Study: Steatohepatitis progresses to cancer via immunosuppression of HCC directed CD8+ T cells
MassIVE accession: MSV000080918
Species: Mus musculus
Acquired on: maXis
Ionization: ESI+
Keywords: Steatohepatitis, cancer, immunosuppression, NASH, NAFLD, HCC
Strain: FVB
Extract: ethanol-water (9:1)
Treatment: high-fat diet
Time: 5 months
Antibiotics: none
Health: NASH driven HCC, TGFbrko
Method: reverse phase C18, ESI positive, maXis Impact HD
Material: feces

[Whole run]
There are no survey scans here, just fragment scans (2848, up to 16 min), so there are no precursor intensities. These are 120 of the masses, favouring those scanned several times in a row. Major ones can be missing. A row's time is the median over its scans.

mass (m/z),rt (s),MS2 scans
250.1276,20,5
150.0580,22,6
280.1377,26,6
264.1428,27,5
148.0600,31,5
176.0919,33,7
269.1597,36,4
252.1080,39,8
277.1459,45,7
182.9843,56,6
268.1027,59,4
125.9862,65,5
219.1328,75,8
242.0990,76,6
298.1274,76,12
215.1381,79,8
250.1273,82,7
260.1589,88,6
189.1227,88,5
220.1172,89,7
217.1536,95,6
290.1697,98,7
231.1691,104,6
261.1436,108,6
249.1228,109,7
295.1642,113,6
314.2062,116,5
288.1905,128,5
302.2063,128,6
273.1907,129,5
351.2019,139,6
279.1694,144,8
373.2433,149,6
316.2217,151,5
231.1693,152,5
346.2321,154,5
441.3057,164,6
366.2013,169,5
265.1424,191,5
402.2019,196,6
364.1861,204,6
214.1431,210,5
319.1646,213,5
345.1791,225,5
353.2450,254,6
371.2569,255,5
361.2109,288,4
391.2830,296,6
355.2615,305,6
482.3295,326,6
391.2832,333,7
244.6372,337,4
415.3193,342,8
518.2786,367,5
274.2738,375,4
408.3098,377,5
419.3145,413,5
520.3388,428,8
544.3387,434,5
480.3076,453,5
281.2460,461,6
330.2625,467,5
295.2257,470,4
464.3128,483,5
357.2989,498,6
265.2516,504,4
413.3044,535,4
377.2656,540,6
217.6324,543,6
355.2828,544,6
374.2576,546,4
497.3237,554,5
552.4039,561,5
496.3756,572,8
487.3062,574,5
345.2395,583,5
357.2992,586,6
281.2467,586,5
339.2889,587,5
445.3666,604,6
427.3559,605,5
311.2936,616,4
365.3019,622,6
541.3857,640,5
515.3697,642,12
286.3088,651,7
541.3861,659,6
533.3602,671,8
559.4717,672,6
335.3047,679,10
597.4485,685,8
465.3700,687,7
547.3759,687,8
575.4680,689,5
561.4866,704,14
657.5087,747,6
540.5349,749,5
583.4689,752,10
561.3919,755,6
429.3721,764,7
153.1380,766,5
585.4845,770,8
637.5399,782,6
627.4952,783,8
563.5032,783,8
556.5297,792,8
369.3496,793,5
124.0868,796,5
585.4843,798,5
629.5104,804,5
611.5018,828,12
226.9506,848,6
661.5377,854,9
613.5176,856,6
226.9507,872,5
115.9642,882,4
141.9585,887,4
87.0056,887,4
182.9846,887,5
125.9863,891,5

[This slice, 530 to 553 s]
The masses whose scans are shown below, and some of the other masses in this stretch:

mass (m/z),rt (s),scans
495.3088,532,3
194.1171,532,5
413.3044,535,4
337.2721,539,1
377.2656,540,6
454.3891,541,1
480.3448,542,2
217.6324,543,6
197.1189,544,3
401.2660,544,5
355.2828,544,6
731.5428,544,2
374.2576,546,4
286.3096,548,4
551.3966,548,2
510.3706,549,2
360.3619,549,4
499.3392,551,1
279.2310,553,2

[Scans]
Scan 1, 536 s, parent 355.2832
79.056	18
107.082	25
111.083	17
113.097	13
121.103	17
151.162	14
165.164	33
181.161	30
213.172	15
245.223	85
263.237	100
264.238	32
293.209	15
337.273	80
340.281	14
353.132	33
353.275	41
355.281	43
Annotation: Probably MG 18:2, C21H38O4, as [M+H]+. Much of the strong signal is not assigned to this ion.

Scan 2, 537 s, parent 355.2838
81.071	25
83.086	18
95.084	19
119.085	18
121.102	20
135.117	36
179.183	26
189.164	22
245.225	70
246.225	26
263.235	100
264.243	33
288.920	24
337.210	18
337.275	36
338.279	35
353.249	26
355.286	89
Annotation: Probably MG 18:2, C21H38O4, as [M+H]+.

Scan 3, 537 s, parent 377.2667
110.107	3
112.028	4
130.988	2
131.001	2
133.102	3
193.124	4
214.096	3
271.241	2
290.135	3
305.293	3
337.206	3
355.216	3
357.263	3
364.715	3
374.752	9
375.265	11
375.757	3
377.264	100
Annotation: Appears at about the same time as scan 1, and the two masses fit one molecule, C21H38O4, as [M+H]+ there and [M+Na]+ here. So this ion is probably C21H38NaO4+.

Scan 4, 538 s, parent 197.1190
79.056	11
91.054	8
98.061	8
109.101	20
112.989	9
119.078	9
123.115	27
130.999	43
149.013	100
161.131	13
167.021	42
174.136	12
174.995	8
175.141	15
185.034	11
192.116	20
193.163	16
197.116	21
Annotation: Low-mass fragments fit 109.101 C8H13+, 91.054 C7H7+.

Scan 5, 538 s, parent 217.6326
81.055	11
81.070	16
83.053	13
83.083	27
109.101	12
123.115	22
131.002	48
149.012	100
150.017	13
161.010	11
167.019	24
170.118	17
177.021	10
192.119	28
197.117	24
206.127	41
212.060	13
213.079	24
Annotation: Unknown.

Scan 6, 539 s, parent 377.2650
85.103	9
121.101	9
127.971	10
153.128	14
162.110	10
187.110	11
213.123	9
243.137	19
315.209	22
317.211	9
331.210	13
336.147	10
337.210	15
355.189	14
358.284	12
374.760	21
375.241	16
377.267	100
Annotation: Comes out with scan 1, and the two masses fit one molecule, C21H38O4, as [M+H]+ there and [M+Na]+ here. That would make the ion C21H38NaO4+.

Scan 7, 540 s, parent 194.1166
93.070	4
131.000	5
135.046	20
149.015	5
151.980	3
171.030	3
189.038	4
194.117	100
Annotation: Composition C11H16NO2+; not identified further. A better scan would help confirm this.

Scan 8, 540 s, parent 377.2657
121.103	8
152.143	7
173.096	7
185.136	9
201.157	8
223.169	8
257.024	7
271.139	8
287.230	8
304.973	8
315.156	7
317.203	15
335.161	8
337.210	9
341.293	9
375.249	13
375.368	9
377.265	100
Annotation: Comes out with scan 1, and the two masses fit one molecule, C21H38O4, as [M+H]+ there and [M+Na]+ here. So this ion is probably C21H38NaO4+.

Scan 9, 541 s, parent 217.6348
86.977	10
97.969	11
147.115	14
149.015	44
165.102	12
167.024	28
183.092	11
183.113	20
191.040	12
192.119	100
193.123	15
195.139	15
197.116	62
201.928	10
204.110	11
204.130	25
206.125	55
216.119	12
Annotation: Not annotated.

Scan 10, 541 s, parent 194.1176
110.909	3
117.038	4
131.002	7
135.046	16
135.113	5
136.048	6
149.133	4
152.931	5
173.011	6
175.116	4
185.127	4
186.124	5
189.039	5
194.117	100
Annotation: Composition C11H16NO2+; not identified further. A better scan would help confirm this.

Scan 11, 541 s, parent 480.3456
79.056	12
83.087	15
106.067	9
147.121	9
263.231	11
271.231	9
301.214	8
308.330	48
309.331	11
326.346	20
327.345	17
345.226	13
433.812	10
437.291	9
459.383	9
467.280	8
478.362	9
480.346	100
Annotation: Best ion formula, uncertain: C24H51NO6P+. A better scan would help confirm this.

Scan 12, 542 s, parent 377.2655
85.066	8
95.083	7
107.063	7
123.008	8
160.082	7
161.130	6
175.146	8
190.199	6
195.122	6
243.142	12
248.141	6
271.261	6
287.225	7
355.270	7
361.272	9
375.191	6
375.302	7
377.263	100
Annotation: Comes out with scan 1, and the two masses fit one molecule, C21H38O4, as [M+H]+ there and [M+Na]+ here. The ion is then C21H38NaO4+.

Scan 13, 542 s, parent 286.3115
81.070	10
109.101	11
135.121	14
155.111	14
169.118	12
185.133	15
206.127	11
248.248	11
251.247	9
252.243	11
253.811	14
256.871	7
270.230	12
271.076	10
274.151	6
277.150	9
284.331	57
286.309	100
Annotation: Low-mass fragments fit 81.070 C6H9+.

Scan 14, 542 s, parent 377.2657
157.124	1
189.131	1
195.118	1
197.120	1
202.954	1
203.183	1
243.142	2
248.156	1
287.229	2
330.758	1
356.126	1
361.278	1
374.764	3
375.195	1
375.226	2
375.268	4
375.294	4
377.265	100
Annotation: Elutes with scan 1, and the two masses fit one molecule, C21H38O4, as [M+H]+ there and [M+Na]+ here. That would make the ion C21H38NaO4+.

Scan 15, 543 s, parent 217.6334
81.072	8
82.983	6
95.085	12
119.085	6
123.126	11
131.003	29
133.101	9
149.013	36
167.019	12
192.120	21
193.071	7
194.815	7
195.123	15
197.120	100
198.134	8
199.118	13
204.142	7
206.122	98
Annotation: No annotation.

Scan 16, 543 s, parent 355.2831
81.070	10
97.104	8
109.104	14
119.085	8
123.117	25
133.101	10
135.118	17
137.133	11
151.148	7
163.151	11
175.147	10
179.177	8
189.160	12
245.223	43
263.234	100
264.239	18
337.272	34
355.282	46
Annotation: Composition C21H39O4+; not identified further. A better scan would help confirm this. Much of the strong signal is not assigned to this ion.

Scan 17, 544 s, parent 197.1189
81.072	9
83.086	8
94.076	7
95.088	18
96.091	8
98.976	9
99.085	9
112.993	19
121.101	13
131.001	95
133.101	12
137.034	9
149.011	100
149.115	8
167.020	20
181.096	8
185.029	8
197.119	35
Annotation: Low-mass fragments fit 133.101 C10H13+, 121.101 C9H13+, 83.086 C6H11+.

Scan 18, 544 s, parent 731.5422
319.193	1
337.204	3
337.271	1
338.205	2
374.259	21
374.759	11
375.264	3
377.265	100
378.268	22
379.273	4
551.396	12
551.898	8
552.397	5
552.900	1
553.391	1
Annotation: Elutes with scan 1, and together they fit one molecule, C21H38O4, as [M+H]+ there and [2M+Na]+ here. So this ion is probably C42H76NaO8+.
Peak formulas, by exact mass: m/z 551.396 C32H55O7+ loss of C10H21NaO

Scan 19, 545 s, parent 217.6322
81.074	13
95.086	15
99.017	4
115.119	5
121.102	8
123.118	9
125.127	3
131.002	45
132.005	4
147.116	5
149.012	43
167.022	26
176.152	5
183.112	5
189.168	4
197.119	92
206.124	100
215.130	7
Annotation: Not annotated.

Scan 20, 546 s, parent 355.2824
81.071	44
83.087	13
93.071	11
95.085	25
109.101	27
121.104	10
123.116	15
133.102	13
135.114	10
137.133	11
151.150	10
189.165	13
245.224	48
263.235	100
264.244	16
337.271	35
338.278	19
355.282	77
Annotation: C21H39O4+; most likely C21H38O4 as [M+H]+. No structure assigned. Likely class: Fatty Acyls.
Peak formulas, by exact mass: m/z 355.282 C21H39O4+ precursor | m/z 337.271 C21H37O3+ loss of H2O | m/z 263.235 C18H31O+ loss of C3H8O3 | m/z 245.224 C18H29+ | m/z 137.133 C10H17+ | m/z 133.102 C10H13+ | m/z 123.116 C9H15+ | m/z 109.101 C8H13+ | m/z 95.085 C7H11+

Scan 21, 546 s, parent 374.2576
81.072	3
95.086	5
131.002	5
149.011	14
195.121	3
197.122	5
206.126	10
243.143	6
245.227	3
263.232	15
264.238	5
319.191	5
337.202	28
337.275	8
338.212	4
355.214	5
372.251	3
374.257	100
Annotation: Low-mass fragments fit 95.086 C7H11+.

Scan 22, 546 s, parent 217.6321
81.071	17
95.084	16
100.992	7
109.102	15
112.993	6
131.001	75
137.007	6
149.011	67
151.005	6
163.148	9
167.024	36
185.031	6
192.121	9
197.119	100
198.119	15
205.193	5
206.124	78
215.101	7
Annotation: No confident match or formula.

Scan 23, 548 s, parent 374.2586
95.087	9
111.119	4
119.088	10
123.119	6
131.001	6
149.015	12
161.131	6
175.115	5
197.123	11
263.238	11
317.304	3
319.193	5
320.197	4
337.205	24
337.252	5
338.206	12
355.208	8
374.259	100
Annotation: Not annotated.

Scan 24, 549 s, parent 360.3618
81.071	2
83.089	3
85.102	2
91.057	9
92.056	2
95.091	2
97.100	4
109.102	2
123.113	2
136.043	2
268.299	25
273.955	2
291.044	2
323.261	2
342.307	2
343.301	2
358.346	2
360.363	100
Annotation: Tentatively Cetalkonium, CCCCCCCCCCCCCCCC[N+](C)(C)Cc1ccccc1 or a related isomer (C25H46N, [M]+).
Peak formulas, by exact mass: m/z 360.363 C25H46N+ precursor | m/z 268.299 C18H38N+ loss of C7H8 | m/z 109.102 C8H13+ | m/z 97.100 C7H13+ | m/z 85.102 C6H13+ | m/z 81.071 C6H9+

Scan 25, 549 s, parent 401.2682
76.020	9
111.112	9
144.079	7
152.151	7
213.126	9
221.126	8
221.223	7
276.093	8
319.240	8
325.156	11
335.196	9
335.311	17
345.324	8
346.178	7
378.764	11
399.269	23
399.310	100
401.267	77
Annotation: Best ion formula, uncertain: C23H38NaO4+. A better scan would help confirm this. Much of the strong signal is not assigned to this ion.

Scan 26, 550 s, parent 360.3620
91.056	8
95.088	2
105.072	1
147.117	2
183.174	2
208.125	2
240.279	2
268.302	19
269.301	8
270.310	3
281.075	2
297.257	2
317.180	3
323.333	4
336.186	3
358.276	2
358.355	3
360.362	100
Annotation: Composition C25H46N+; not identified further.

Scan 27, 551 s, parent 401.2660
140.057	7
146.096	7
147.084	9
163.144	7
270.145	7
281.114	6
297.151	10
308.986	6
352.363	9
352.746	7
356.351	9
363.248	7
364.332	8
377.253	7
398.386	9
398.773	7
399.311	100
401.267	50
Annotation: Best ion formula, uncertain: C23H38NaO4+. A better scan would help confirm this. Much of the strong signal is not assigned to this ion.

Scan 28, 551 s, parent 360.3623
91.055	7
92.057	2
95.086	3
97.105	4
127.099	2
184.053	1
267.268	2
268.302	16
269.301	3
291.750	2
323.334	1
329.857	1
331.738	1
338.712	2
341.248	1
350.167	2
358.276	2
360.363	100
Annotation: Best ion formula, uncertain: C25H46N+.

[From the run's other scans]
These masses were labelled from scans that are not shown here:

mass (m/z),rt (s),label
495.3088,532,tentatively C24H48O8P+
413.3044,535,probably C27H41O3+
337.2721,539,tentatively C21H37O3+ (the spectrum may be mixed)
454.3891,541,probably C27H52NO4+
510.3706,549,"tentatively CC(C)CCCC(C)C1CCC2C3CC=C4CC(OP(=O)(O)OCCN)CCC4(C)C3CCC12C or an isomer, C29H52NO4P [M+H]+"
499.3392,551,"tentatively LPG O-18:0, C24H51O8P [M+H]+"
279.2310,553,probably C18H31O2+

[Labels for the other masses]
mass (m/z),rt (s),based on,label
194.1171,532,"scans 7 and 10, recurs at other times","probably C11H16NO2+ (perhaps background, or a peak's tail)"
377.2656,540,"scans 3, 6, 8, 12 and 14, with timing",probably [M+Na]+ of the molecule that gives 355.2828 (likely MG 18:2)
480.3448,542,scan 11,tentatively C24H51NO6P+
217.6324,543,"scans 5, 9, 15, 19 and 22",unassigned
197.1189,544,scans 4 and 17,unassigned
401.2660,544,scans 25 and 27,tentatively C23H38NaO4+ (the spectrum may be mixed)
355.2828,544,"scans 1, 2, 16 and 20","likely MG 18:2, C21H38O4 [M+H]+ (the spectrum may be mixed)"
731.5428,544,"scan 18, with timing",probably [2M+Na]+ of the molecule that gives 355.2828 (likely MG 18:2)
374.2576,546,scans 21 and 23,unassigned
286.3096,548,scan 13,unassigned
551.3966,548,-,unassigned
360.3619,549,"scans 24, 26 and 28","tentatively Cetalkonium or an isomer, C25H46N [M]+, usually a lab contaminant"

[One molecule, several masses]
- At 544 s, 3 masses probably come from one molecule, likely MG 18:2 (C21H38O4): 355.2828 [M+H]+, 377.2656 [M+Na]+ and 731.5428 [2M+Na]+.